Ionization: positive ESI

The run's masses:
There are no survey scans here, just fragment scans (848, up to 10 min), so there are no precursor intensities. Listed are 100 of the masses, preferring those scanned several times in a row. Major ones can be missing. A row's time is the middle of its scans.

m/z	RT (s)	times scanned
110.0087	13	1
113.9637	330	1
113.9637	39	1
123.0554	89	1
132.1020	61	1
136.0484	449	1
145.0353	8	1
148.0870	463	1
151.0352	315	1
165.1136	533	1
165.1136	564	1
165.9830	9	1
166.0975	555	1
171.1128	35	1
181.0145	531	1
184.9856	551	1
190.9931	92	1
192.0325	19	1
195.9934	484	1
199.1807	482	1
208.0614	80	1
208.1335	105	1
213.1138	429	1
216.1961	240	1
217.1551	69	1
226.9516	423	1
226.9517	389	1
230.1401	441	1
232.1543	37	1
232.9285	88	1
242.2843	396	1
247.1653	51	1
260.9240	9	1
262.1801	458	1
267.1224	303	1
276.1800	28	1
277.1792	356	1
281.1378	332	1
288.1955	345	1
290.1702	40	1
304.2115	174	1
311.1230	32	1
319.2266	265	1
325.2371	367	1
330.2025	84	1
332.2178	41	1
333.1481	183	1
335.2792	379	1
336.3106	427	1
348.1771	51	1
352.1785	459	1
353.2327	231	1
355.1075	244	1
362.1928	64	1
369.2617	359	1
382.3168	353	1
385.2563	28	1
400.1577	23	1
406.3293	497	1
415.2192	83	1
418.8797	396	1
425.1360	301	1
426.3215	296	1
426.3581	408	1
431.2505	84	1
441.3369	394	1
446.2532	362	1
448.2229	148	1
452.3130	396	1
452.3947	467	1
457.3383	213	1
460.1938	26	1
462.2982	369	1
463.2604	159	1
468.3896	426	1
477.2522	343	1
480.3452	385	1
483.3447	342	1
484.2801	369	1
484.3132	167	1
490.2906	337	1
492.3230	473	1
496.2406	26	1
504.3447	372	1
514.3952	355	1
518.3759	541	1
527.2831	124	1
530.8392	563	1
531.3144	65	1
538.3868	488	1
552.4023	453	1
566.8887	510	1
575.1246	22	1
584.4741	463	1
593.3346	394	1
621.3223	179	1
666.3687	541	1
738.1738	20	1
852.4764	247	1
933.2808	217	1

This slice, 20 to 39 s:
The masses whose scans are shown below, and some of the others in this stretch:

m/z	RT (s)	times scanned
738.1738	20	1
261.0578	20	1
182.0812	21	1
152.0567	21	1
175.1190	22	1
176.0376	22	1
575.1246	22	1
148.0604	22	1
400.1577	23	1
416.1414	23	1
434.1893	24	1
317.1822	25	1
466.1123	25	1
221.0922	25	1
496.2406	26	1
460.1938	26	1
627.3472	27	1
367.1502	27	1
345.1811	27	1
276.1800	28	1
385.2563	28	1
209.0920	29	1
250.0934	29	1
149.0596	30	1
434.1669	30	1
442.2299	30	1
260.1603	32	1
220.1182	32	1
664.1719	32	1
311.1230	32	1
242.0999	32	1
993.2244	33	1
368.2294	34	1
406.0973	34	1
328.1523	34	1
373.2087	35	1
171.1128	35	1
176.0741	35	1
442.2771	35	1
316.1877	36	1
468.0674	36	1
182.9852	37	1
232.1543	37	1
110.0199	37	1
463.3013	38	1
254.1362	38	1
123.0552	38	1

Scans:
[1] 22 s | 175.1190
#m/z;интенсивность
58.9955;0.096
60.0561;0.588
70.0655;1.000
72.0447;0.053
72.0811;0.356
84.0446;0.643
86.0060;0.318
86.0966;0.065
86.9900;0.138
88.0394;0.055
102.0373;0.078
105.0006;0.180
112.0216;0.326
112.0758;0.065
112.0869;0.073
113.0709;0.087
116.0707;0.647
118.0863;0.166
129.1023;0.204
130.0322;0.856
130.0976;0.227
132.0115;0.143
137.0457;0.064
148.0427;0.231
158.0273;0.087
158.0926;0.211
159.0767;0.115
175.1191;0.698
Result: Precursor loses NH3 to 158.0926, CH3NO to 130.0976. Peaks explained: 116.0707 C5H10NO2+, 84.0446 C4H6NO+, 72.0811 C4H10N+, 70.0655 C4H8N+. Tentatively Arginine, NC(N)=NCCCC(N)C(=O)O (C6H14N4O2, [M+H]+). Likely class: Carboxylic acids and derivatives.
Structure candidates for C6H14N4O2 [M+H]+, most likely first: Arginine, NC(N)=NCCCC(N)C(=O)O 0.52; none of these 0.48

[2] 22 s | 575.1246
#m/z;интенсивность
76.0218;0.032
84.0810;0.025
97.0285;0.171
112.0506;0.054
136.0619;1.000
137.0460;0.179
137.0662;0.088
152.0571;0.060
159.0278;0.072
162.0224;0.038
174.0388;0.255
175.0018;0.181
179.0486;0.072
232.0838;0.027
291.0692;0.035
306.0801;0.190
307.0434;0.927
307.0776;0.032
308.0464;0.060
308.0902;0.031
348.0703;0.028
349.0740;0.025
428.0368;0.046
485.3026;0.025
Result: By mass alone: 137.0460 C5H5N4O+, 136.0619 C5H6N5+, 112.0506 C4H6N3O+, 97.0285 C5H5O2+. Often a marker: 136.0619 (protonated adenine); isomers are possible. Formula: undetermined. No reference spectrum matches.

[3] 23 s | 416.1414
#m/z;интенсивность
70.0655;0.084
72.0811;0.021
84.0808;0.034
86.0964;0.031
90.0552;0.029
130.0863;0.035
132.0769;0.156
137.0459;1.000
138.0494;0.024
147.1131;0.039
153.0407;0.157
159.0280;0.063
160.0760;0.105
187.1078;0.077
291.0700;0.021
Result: Ion formula probably C15H22N5O9+. This ion alone may not settle the call.

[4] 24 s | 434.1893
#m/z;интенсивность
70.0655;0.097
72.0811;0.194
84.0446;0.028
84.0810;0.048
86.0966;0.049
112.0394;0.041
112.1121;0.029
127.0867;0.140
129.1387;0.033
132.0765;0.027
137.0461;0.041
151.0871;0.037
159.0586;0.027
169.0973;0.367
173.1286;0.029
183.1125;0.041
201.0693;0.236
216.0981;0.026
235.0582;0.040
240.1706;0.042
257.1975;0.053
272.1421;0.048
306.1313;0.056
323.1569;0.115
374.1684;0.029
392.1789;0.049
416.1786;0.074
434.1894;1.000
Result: Precursor loses H2O to 416.1786, C2H2O to 392.1789. Peaks explained: 416.1786 C17H30N5O3S2+, 323.1569 C12H27N4O2S2+, 169.0973 C8H13N2O2+, 127.0867 C6H11N2O+, 72.0811 C4H10N+, 70.0655 C4H8N+. Likely formula C17H31N5O4S2 ([M+H]+, ion C17H32N5O4S2+). Likely class: Carboxylic acids and derivatives.

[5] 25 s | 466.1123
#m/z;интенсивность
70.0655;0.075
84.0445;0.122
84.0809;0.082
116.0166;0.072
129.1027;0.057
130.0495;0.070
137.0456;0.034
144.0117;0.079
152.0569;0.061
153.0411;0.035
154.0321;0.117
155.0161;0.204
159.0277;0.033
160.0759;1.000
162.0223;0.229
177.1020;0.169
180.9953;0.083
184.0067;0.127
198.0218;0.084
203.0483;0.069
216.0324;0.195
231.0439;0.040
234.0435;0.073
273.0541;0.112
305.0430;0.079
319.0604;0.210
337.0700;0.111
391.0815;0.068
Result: Precursor loses C5H7NO3 to 337.0700. By mass alone: 130.0495 C5H8NO3+, 129.1027 C6H13N2O+, 84.0809 C5H10N+, 84.0445 C4H6NO+, 70.0655 C4H8N+. Candidate ion formulas, none certain: C16H24N3O11S+, score 0.23. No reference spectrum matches.

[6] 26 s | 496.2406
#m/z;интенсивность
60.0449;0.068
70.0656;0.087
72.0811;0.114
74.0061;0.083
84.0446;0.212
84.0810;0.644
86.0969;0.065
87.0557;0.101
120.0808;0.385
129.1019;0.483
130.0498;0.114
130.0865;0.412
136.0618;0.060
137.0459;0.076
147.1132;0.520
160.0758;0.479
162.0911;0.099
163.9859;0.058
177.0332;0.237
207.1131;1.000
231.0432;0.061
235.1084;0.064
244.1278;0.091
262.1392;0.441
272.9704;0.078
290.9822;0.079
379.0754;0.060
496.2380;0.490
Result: Peaks explained: 207.1131 C11H15N2O2+, 84.0810 C5H10N+. Ion formula probably C22H34N5O8+.

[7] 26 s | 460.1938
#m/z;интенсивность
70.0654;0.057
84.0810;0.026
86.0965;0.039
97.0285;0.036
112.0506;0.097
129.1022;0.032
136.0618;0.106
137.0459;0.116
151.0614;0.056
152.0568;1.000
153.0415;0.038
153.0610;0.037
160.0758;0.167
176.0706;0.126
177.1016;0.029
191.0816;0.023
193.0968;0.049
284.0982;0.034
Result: [M+H]+ of C20H25N7O6; a weak lead is 5-methyltetrahydrofolic acid, CN1c2c(nc(N)[nH]c2=O)NCC1CNc1ccc(C(=O)NC(CCC(=O)O)C(=O)O)cc1 or something close to it. This scan alone may not settle the call.
Structure candidates for C20H25N7O6 [M+H]+, most likely first: 5-methyltetrahydrofolic acid, CN1c2c(nc(N)[nH]c2=O)NCC1CNc1ccc(C(=O)NC(CCC(=O)O)C(=O)O)cc1 0.47; Nc1nc2c(c(=O)[nH]1)NC(CCNc1ccc(C(=O)NC(CCC(=O)O)C(=O)O)cc1)CN2 0.04; NC1NC(=O)C2=C(NCC3CN(c4ccc(C(=O)NC(CCC(=O)O)C(=O)O)cc4)CN23)N1 0.04; none of these 0.45

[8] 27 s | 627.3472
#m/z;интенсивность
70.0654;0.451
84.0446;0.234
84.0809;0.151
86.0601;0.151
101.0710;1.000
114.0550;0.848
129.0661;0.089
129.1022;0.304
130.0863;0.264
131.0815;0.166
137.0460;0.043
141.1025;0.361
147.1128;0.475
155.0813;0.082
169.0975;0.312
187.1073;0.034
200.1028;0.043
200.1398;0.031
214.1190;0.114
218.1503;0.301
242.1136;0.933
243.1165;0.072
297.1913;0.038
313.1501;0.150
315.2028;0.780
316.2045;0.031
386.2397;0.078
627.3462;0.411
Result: By mass alone: 147.1128 C6H15N2O2+, 141.1025 C7H13N2O+, 114.0550 C5H8NO2+, 101.0710 C4H9N2O+, 70.0654 C4H8N+. Often a marker: 70.0654 (proline immonium); isomers are possible. Formula: undetermined. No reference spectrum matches.

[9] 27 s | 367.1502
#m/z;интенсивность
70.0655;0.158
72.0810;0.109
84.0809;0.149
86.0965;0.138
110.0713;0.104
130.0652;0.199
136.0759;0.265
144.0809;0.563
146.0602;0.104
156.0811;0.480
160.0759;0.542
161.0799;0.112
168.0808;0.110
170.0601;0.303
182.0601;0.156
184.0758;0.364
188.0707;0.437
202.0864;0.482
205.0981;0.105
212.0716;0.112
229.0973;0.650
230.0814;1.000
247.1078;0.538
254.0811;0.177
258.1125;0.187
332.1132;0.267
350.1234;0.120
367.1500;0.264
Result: Precursor loses NH3 to 350.1234, H2O + NH3 to 332.1132, C6H10O5 to 205.0981. By mass alone: 156.0811 C11H10N+, 144.0809 C10H10N+, 136.0759 C8H10NO+, 130.0652 C9H8N+, 70.0655 C4H8N+. Often a marker: 136.0759 (tyrosine immonium), 130.0652 (indole methylene), 70.0655 (proline immonium); isomers are possible. Candidate ion formulas, none certain: C17H23N2O7+, score 0.93. Top candidate: [M+H]+ of C17H22N2O7. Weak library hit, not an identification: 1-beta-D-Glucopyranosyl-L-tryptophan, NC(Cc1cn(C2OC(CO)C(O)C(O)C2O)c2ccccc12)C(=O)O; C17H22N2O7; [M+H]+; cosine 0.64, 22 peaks.

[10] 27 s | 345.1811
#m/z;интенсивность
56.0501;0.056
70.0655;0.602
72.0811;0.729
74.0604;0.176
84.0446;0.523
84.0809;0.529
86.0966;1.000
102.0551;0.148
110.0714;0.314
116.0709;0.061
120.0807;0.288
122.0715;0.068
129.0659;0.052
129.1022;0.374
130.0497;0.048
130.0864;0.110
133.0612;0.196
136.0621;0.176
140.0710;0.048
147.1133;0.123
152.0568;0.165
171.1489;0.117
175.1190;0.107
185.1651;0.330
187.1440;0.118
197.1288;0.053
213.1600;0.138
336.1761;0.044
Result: Fragments: 86.0966 C5H12N+, 72.0811 C4H10N+. Likely formula C19H24N2O4 ([M+H]+, ion C19H25N2O4+).

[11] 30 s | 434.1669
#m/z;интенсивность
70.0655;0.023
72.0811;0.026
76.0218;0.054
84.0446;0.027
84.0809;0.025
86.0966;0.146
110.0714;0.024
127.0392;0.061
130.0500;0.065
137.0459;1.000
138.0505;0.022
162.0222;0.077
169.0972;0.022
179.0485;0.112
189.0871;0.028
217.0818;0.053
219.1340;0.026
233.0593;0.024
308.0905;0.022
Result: By mass alone: 137.0459 C5H5N4O+, 130.0500 C5H8NO3+, 127.0392 C6H7O3+, 86.0966 C5H12N+. Candidate ion formulas, none certain: C19H24N5O7+, score 0.26. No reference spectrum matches.

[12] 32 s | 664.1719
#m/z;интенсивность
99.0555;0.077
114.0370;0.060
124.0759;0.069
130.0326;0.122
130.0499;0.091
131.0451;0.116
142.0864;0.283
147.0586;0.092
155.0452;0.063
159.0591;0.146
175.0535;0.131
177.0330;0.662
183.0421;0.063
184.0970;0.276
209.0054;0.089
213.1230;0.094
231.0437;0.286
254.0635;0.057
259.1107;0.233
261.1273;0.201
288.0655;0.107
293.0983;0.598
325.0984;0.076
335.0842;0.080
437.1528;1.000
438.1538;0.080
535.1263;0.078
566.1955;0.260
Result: Precursor loses H3PO4 to 566.1955. By mass alone: 155.0452 C6H7N2O3+, 142.0864 C7H12NO2+, 130.0499 C5H8NO3+, 124.0759 C7H10NO+, 99.0555 C4H7N2O+. Formula: undetermined. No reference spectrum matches.

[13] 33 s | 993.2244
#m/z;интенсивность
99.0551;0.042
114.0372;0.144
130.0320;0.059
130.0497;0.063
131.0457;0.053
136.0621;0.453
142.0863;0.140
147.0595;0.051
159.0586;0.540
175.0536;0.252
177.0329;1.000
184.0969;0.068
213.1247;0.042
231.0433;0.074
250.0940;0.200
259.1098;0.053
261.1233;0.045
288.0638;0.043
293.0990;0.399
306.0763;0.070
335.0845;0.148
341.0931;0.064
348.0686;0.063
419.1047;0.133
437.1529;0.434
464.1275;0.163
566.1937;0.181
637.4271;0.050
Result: By mass alone: 142.0863 C7H12NO2+, 136.0621 C5H6N5+, 130.0497 C5H8NO3+. Often a marker: 136.0621 (protonated adenine); isomers are possible. Formula: undetermined. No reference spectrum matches.

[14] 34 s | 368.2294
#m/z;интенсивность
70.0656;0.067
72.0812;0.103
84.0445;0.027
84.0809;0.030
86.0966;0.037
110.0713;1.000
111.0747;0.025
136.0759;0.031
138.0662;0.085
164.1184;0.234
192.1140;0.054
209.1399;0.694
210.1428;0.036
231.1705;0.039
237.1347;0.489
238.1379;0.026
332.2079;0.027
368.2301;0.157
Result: Likely formula C17H29N5O4 ([M+H]+, ion C17H30N5O4+).
Structure candidates for C17H29N5O4 [M+H]+, most likely first: CCC(C)C(NC(=O)C(NC(=O)C(N)Cc1cnc[nH]1)C(C)C)C(=O)O 0.17; CC(C)CC(NC(=O)C(NC(=O)C(N)Cc1cnc[nH]1)C(C)C)C(=O)O 0.06; none of these 0.77

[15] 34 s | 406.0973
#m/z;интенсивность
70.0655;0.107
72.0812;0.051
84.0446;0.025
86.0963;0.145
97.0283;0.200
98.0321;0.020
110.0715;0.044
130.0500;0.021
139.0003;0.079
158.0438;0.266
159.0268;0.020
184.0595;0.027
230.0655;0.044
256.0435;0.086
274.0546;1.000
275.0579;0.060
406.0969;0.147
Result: Precursor loses C5H8O4 to 274.0546. Fragment formulas: 158.0438 C5H5N5Na+, 139.0003 C4H4NaO4+, 97.0283 C5H5O2+, 86.0963 C5H12N+, 72.0812 C4H10N+, 70.0655 C4H8N+. Likely S-N6-succinyladenosine, O=C(O)CC(Nc1ncnc2c1ncn2C1OC(CO)C(O)C1O)C(=O)O (C14H17N5O8, [M+Na]+). Likely class: Purine nucleosides.
Structure candidates for C14H17N5O8 [M+Na]+, most likely first: S-N6-succinyladenosine, O=C(O)CC(Nc1ncnc2c1ncn2C1OC(CO)C(O)C1O)C(=O)O 0.86; none of these 0.14

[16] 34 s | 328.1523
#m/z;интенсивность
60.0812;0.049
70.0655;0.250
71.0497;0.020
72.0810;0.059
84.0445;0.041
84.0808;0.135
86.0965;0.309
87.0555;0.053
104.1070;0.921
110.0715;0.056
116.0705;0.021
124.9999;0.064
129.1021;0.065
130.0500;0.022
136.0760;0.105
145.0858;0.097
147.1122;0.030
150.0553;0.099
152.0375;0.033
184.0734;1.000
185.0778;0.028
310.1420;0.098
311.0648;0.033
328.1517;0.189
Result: Fragments: 184.0734 C5H15NO4P+, 104.1070 C5H14NO+. A weak lead: LPC 4:0, C12H26NO7P, [M+H]+.

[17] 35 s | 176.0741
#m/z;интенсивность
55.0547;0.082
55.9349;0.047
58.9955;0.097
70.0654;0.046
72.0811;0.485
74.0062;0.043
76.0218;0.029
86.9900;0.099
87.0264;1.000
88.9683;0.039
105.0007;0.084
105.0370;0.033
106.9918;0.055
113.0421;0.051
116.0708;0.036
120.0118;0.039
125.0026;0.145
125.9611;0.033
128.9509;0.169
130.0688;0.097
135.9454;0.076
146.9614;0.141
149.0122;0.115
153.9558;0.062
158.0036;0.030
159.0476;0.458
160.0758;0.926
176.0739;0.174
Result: Precursor loses NH3 to 159.0476. Assigned product ions: 159.0476 C7H11O2S+, 87.0264 C4H7S+, 72.0811 C4H10N+. Likely formula C7H13NO2S ([M+H]+, ion C7H14NO2S+). Likely class: Carboxylic acids and derivatives.
Structure candidates for C7H13NO2S [M+H]+, most likely first: 5,6-dimethylthiomorpholine-3-carboxylic acid, CC1NC(C(=O)O)CSC1C 0.30; 2-propan-2-yl-1,3-thiazolidine-4-carboxylic acid, CC(C)C1NC(C(=O)O)CS1 0.11; 2-propyl-1,3-thiazolidine-4-carboxylic acid, CCCC1NC(C(=O)O)CS1 0.09; none of these 0.50

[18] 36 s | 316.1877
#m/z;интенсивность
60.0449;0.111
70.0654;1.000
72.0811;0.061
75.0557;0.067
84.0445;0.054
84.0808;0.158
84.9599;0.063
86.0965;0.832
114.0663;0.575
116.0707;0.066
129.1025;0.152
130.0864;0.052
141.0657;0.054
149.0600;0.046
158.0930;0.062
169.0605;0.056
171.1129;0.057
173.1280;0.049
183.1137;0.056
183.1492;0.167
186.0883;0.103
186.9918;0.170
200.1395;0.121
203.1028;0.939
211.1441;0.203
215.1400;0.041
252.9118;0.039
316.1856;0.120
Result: Assigned product ions: 211.1441 C11H19N2O2+, 203.1028 C8H15N2O4+, 183.1492 C10H19N2O+, 114.0663 C4H8N3O+, 86.0965 C5H12N+, 70.0654 C4H8N+. [M+H]+ of C14H25N3O5; a weak lead is Ile-Pro-Ser, CCC(C)C(N)C(=O)N1CCCC1C(=O)NC(CO)C(=O)O or something close to it. Likely class: Polypeptides.

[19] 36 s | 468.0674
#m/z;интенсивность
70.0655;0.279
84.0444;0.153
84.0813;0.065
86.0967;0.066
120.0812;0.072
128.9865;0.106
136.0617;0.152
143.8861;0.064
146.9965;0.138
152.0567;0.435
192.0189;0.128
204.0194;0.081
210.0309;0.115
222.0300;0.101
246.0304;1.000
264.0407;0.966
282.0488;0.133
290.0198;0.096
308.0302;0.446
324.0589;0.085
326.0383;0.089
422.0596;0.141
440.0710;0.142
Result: By mass alone: 136.0617 C5H6N5+, 120.0812 C8H10N+, 86.0967 C5H12N+, 84.0444 C4H6NO+, 70.0655 C4H8N+. Often a marker: 136.0617 (protonated adenine), 84.0444 (glutamate or glutamine fragment), 70.0655 (proline immonium); isomers are possible. Candidate ion formulas, none certain: C13H18N5O12S+, score 0.35. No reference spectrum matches.

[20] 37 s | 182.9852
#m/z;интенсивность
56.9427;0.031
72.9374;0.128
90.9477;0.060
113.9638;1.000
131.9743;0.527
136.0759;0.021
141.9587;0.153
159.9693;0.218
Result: Reads as inorganic or metal-containing ion.

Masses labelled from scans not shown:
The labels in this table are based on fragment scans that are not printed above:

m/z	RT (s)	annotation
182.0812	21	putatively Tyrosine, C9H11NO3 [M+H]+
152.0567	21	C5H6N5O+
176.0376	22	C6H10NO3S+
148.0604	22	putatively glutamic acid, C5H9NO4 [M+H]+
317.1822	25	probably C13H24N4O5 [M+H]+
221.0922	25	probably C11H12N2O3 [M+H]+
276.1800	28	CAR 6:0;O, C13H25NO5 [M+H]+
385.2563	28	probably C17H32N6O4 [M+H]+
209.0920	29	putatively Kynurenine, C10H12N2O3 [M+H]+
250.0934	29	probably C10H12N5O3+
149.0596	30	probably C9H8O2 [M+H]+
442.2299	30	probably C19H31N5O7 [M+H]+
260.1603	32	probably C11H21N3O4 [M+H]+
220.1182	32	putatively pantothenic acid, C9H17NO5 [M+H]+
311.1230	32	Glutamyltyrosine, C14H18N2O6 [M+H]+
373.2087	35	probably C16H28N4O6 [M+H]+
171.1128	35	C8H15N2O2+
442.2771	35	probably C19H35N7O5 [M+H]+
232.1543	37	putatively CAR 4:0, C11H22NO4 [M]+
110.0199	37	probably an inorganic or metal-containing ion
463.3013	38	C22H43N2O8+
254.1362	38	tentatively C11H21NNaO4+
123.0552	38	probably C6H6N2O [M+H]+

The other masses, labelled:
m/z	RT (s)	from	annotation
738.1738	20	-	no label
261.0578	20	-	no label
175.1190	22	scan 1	tentatively Arginine, C6H14N4O2 [M+H]+
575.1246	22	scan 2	no label
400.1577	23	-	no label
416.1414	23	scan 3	tentatively C15H22N5O9+
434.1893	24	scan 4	probably C17H31N5O4S2 [M+H]+
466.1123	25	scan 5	no label
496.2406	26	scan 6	tentatively C22H34N5O8+
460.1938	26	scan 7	tentatively 5-methyltetrahydrofolic acid or an isomer, C20H25N7O6 [M+H]+
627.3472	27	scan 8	no label
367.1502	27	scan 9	no label
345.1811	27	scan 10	probably C19H24N2O4 [M+H]+
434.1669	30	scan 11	no label
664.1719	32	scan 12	no label
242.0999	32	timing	probably [M+Na]+ of the molecule that gives 220.1182 (putatively pantothenic acid)
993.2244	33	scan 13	no label
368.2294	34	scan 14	probably C17H29N5O4 [M+H]+
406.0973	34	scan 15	likely S-N6-succinyladenosine, C14H17N5O8 [M+Na]+
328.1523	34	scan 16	tentatively LPC 4:0, C12H26NO7P [M+H]+
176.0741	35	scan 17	probably C7H13NO2S [M+H]+
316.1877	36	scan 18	tentatively Ile-Pro-Ser or an isomer, C14H25N3O5 [M+H]+
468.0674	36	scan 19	no label
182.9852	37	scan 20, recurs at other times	probably an inorganic or metal-containing ion (perhaps background, or a peak's tail)

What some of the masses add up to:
- At 32 s, 2 masses probably come from one molecule, putatively pantothenic acid (C9H17NO5): 220.1182 [M+H]+ and 242.0999 [M+Na]+.